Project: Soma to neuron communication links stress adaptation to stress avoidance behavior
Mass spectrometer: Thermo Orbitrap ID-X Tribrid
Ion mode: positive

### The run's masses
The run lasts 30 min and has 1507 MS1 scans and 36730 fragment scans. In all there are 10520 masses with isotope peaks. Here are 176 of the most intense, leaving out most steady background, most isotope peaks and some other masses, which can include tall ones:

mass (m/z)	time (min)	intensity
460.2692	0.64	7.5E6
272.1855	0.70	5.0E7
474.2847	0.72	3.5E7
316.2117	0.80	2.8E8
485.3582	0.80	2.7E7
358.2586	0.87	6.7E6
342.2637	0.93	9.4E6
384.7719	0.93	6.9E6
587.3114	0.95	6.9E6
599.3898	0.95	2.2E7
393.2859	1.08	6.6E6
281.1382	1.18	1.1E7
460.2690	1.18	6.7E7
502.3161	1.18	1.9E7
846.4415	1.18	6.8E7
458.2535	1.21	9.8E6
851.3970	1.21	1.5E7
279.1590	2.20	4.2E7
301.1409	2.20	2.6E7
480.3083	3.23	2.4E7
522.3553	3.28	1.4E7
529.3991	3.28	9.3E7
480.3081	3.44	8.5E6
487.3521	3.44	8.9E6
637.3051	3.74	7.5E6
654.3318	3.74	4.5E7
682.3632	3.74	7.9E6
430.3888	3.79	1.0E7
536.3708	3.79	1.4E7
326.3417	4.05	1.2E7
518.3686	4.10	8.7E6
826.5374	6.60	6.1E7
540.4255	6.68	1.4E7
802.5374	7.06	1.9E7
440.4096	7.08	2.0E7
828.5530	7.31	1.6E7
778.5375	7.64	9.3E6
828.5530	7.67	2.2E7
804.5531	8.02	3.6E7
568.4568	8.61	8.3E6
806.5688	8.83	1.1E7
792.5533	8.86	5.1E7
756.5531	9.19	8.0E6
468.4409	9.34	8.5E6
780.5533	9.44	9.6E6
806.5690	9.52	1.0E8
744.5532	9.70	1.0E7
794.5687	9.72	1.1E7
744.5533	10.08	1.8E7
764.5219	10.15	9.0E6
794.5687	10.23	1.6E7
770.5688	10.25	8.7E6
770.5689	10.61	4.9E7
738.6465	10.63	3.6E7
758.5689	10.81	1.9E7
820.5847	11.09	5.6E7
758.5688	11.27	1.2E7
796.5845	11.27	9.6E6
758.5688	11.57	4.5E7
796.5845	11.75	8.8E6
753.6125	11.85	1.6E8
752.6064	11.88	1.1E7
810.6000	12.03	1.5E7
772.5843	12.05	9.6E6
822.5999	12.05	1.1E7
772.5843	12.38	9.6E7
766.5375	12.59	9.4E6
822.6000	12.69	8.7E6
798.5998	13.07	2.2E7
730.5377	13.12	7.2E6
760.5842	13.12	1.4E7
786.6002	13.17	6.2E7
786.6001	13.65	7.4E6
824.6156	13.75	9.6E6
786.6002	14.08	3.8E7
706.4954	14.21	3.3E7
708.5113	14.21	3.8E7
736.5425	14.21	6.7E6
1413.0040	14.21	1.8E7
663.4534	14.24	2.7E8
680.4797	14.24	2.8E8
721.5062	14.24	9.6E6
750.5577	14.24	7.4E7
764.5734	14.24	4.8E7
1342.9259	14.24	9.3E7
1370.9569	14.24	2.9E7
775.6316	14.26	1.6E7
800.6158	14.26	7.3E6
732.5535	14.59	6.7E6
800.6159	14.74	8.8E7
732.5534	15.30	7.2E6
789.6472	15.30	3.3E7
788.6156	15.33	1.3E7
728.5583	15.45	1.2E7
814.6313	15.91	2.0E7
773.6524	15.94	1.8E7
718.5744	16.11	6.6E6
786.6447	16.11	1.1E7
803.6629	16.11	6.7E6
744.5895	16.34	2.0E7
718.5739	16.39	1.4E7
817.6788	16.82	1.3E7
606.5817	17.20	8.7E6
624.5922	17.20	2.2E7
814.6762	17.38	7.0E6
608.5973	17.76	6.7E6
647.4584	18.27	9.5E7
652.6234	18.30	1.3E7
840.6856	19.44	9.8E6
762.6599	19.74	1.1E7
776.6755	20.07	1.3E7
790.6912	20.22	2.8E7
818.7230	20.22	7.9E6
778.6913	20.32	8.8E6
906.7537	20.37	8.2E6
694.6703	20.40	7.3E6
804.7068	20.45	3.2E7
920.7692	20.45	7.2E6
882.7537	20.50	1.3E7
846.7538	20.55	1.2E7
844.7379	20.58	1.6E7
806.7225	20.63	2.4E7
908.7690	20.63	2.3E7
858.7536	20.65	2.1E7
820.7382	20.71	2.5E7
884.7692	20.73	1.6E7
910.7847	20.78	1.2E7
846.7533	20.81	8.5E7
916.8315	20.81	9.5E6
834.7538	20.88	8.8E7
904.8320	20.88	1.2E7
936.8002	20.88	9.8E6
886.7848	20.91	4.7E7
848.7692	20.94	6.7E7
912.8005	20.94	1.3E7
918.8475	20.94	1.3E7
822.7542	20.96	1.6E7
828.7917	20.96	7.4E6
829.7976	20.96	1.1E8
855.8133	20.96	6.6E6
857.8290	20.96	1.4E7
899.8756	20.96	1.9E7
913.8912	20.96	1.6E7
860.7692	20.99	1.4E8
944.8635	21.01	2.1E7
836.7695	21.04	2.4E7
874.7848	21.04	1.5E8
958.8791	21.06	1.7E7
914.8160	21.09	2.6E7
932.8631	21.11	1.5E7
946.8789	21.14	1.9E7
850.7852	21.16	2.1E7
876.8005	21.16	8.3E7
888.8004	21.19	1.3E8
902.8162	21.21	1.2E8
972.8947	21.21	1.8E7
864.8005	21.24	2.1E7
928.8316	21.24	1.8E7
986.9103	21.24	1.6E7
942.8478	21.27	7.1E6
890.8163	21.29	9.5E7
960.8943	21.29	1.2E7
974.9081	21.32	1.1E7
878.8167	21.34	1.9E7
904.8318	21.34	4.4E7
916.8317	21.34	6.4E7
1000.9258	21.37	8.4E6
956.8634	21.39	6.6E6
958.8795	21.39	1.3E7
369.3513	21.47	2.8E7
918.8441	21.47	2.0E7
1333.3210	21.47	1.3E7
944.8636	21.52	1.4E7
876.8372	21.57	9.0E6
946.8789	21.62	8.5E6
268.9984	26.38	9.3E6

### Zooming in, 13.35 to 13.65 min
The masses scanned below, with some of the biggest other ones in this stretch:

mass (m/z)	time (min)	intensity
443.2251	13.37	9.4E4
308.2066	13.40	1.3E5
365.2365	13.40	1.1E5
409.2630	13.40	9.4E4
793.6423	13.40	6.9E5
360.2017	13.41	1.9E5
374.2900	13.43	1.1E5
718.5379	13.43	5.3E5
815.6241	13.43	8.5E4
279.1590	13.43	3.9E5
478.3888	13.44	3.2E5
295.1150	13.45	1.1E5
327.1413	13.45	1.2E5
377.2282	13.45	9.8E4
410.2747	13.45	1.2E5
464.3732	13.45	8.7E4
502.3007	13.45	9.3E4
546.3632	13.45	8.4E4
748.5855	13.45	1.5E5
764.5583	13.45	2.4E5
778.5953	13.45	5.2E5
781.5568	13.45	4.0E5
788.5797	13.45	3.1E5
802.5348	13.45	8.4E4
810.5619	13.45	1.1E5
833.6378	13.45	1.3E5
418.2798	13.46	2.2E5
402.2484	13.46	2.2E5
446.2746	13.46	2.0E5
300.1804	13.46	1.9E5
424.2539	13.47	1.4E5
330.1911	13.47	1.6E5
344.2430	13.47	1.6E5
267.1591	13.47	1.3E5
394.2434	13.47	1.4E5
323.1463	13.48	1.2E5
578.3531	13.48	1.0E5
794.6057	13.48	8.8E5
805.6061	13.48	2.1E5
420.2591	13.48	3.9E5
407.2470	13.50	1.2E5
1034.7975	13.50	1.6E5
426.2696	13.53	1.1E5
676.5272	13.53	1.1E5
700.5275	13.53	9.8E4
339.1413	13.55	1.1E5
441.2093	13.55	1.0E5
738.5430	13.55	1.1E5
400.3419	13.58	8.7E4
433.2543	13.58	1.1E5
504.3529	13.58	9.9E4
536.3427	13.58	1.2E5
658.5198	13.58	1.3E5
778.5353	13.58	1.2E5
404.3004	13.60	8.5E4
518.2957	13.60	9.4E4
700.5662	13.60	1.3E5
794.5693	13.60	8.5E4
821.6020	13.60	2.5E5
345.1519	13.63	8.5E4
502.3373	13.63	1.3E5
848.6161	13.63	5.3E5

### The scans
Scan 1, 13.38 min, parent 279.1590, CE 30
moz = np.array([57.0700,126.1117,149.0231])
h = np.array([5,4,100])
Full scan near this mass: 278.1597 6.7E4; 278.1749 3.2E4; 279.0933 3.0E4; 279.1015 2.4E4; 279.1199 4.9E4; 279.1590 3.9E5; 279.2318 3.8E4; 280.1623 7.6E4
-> [M+H]+ of C16H22O4; a weak lead is Dibutyl phthalate, CCCCOC(=O)c1ccccc1C(=O)OCCCC or something close to it. (p = 0.54). Likely class: Benzene and substituted derivatives.
Ranked candidates for C16H22O4 [M+H]+:
- Dibutyl phthalate, CCCCOC(=O)c1ccccc1C(=O)OCCCC 0.32
- Diisobutyl phthalate, CC(C)COC(=O)c1ccccc1C(=O)OCC(C)C 0.10
- Octyl hydrogen phthalate, CCCCCCCCOC(=O)c1ccccc1C(=O)O 0.06
- other 0.52

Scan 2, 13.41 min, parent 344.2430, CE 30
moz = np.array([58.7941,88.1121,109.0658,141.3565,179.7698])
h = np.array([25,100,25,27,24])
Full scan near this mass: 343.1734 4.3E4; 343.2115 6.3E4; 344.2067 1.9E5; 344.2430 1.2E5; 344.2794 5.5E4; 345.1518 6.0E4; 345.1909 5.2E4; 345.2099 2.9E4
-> The ion is C18H34NO5+. This scan alone may not settle the call. The spectrum may be mixed.

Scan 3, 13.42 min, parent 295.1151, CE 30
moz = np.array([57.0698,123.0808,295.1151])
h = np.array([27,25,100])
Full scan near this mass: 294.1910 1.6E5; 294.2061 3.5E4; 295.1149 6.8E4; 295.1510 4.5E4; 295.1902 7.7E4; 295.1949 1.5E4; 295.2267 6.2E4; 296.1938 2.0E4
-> Ion formula probably C13H20NaO6+. This ion alone may not settle the call. (p = 0.83) The spectrum may be mixed.

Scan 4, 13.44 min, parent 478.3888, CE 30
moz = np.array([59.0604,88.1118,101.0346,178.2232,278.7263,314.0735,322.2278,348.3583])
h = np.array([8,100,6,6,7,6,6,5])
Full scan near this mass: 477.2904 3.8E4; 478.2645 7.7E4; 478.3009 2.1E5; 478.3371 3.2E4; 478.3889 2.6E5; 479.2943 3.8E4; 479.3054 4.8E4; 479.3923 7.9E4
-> Ion formula probably C29H52NO4+. (p = 0.65) The spectrum may be mixed.

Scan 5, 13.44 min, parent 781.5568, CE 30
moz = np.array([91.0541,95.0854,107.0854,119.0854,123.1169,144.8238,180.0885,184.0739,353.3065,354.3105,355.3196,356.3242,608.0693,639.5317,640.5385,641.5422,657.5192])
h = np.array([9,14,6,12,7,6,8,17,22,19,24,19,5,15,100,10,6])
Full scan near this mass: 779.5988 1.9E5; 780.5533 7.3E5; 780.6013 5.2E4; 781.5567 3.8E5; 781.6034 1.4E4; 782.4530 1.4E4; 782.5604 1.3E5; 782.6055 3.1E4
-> Losses from the precursor: C2H8NO4P to 640.5385. The ion is C44H79NO8P+. The selected precursor is its M+1 isotope peak.

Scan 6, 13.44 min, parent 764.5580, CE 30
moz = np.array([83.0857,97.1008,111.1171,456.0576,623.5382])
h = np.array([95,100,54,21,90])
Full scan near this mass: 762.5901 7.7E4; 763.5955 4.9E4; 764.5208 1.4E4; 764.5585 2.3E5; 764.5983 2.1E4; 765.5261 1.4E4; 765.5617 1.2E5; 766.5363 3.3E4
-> Losses from the precursor: C2H8NO4P to 623.5382. Ion formula probably C44H79NO7P+. (p = 0.59)

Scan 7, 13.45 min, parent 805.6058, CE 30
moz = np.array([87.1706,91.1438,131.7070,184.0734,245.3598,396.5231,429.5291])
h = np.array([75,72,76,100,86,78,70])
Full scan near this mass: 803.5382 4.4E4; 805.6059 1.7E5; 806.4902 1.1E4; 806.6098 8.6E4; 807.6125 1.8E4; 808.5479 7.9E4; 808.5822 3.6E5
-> Ion formula probably C43H86N2O9P+. This scan alone may not settle the call. Much of the strong signal is not assigned to this ion.

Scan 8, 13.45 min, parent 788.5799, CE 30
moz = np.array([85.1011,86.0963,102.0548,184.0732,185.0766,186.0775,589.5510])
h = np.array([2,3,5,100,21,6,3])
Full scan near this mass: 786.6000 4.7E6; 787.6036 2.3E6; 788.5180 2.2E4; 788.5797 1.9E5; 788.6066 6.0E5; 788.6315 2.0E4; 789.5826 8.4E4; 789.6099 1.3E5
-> Ion formula probably C43H83NO9P+. The spectrum may be mixed.

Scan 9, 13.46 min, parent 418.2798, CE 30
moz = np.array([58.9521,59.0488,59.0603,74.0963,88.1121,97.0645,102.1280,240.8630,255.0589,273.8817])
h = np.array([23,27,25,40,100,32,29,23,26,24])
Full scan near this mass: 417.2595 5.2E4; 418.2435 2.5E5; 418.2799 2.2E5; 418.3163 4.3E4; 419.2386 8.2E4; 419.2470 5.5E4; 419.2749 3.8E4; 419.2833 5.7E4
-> Low-mass fragments fit 97.0645 C6H9O+, 88.1121 C5H14N+, 74.0963 C4H12N+, 59.0488 C3H7O+. Ranked ion formulas (unconfirmed): C21H40NO7+, score 0.59. The spectrum may be mixed.

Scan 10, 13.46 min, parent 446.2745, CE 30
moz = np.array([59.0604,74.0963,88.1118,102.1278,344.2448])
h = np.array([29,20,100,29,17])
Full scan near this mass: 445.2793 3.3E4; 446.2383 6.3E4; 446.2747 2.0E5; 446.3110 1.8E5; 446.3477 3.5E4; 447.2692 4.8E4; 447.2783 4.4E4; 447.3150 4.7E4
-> Low-mass fragments fit 102.1278 C6H16N+, 88.1118 C5H14N+, 74.0963 C4H12N+, 59.0604 C2H7N2+. The spectrum may be mixed.

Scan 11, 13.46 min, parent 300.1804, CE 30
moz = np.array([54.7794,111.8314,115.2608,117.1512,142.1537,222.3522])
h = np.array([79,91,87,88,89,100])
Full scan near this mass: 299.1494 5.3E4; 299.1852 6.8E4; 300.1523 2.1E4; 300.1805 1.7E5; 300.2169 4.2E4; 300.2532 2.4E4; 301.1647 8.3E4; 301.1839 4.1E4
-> Ion formula probably C15H26NO5+. This scan alone may not settle the call. Much of the strong signal is not assigned to this ion.

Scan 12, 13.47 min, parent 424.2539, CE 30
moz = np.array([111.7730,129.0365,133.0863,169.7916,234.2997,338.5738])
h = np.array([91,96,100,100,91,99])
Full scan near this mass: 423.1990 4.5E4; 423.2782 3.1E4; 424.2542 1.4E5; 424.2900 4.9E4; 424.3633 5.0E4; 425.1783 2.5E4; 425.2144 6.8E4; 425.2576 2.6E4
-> Ion formula probably C19H38NO9+. This ion alone may not settle the call. Much of the strong signal is not assigned to this ion.

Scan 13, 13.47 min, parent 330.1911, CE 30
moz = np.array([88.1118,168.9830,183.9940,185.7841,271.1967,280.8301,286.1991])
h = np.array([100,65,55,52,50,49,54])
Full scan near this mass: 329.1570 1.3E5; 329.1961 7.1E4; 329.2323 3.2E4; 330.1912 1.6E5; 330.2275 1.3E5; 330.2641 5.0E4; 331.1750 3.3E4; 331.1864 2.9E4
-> Ion formula probably C16H28NO6+. This scan alone may not settle the call. Much of the strong signal is not assigned to this ion. The spectrum may be mixed.

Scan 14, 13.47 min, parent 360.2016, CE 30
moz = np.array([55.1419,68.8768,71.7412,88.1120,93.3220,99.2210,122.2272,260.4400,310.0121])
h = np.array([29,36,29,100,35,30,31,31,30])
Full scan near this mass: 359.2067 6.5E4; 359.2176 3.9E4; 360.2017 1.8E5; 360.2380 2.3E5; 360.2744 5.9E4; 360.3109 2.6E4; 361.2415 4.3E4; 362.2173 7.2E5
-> Ion formula probably C17H30NO7+. This ion alone may not settle the call. Much of the strong signal is not assigned to this ion. The spectrum may be mixed.

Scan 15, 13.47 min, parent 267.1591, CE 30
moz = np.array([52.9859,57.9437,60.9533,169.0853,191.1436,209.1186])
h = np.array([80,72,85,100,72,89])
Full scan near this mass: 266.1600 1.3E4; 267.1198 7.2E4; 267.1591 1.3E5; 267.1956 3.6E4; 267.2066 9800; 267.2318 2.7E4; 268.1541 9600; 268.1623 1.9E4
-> Ion formula probably C15H23O4+. The spectrum may be mixed.

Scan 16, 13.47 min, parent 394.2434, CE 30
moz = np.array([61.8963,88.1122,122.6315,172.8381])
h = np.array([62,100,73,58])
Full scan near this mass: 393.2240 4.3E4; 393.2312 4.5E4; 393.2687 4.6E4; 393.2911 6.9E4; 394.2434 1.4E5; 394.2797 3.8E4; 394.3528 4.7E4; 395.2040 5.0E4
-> Ion formula probably C18H36NO8+. This ion alone may not settle the call. Much of the strong signal is not assigned to this ion. The spectrum may be mixed.

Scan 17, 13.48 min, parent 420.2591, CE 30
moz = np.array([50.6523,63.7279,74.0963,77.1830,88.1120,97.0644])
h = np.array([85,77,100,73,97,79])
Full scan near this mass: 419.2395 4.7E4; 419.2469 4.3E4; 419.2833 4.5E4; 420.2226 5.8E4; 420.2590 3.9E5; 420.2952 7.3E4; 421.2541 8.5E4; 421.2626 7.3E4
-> Ion formula probably C20H38NO8+. (p = 0.64)

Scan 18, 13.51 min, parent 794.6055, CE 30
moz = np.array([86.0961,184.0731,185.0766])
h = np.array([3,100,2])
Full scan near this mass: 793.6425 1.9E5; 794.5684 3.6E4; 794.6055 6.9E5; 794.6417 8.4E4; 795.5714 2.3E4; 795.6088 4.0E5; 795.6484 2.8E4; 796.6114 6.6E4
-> ether phosphatidylcholine; PC O-38:5; C46H84NO7P; [M+H]+. Sum composition; the individual chains are not resolved.

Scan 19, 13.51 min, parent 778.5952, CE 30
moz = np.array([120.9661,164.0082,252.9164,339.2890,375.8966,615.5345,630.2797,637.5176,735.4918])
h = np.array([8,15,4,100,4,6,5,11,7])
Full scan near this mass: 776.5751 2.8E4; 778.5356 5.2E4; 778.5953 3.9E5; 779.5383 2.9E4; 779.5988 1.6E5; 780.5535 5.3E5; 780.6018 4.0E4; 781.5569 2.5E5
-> Ion formula probably C42H85NO9P+.

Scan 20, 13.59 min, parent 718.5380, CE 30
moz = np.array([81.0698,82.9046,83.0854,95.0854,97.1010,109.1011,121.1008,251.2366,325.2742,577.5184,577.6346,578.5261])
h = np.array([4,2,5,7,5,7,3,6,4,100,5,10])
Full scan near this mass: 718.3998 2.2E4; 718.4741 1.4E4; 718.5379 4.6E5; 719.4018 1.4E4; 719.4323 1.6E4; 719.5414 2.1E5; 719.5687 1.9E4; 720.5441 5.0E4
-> Level 3: PE 34:1 | C39H76NO8P | [M+H]+.

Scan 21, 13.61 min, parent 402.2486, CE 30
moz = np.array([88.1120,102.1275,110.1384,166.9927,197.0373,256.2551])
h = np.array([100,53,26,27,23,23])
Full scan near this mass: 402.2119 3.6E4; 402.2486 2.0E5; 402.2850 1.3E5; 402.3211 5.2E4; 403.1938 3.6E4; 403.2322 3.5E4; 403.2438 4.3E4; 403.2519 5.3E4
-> Ion formula probably C20H36NO7+. This ion alone may not settle the call. (p = 0.79) The spectrum may be mixed.

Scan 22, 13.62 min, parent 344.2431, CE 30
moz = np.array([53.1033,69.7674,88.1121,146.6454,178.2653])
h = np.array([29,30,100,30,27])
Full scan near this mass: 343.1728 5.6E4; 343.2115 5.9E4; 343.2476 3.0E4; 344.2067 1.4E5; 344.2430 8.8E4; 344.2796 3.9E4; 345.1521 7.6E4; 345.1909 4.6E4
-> Ion formula probably C18H34NO5+. This scan alone may not settle the call. Much of the strong signal is not assigned to this ion. The spectrum may be mixed.

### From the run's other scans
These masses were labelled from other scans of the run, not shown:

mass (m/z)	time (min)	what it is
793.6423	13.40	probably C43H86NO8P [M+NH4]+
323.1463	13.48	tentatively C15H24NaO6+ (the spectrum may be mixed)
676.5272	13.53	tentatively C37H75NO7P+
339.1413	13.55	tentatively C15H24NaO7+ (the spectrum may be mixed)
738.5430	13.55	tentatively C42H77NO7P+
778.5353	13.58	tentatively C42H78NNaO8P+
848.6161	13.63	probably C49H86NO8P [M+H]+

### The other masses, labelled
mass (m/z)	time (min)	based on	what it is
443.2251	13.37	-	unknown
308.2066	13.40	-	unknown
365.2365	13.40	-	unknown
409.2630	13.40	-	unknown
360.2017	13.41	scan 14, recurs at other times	tentatively C17H30NO7+ (the spectrum may be mixed) (perhaps background, or a peak's tail)
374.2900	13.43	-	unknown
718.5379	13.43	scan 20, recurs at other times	PE 34:1, C39H76NO8P [M+H]+ (perhaps background, or a peak's tail)
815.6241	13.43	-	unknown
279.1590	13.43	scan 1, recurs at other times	tentatively Dibutyl phthalate or an isomer, C16H22O4 [M+H]+, usually a lab contaminant (perhaps background, or a peak's tail)
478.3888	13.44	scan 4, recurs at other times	tentatively C29H52NO4+ (the spectrum may be mixed) (perhaps background, or a peak's tail)
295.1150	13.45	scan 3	tentatively C13H20NaO6+ (the spectrum may be mixed)
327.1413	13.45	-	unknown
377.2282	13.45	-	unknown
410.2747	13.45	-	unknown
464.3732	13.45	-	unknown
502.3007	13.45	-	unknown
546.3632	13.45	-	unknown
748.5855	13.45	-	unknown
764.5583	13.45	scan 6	tentatively C44H79NO7P+
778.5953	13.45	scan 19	tentatively C42H85NO9P+
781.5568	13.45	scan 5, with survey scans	probably an isotope peak of 780.5535
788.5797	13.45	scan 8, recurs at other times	tentatively C43H83NO9P+ (the spectrum may be mixed) (perhaps background, or a peak's tail)
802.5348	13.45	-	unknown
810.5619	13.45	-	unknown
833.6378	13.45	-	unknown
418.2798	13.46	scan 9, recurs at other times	unknown (perhaps background, or a peak's tail)
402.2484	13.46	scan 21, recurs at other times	tentatively C20H36NO7+ (the spectrum may be mixed) (perhaps background, or a peak's tail)
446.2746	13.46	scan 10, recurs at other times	unknown (perhaps background, or a peak's tail)
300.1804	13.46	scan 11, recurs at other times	tentatively C15H26NO5+ (the spectrum may be mixed) (perhaps background, or a peak's tail)
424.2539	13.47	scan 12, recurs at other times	tentatively C19H38NO9+ (the spectrum may be mixed) (perhaps background, or a peak's tail)
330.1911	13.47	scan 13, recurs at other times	tentatively C16H28NO6+ (the spectrum may be mixed) (perhaps background, or a peak's tail)
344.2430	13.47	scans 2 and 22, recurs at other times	probably C18H34NO5+ (the spectrum may be mixed) (perhaps background, or a peak's tail)
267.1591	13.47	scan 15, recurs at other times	tentatively C15H23O4+ (the spectrum may be mixed) (perhaps background, or a peak's tail)
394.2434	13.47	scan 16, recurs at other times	tentatively C18H36NO8+ (the spectrum may be mixed) (perhaps background, or a peak's tail)
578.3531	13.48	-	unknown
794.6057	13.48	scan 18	PC O-38:5, C46H84NO7P [M+H]+
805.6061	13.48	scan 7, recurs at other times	tentatively C43H86N2O9P+ (the spectrum may be mixed) (perhaps background, or a peak's tail)
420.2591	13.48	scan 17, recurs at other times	tentatively C20H38NO8+ (perhaps background, or a peak's tail)
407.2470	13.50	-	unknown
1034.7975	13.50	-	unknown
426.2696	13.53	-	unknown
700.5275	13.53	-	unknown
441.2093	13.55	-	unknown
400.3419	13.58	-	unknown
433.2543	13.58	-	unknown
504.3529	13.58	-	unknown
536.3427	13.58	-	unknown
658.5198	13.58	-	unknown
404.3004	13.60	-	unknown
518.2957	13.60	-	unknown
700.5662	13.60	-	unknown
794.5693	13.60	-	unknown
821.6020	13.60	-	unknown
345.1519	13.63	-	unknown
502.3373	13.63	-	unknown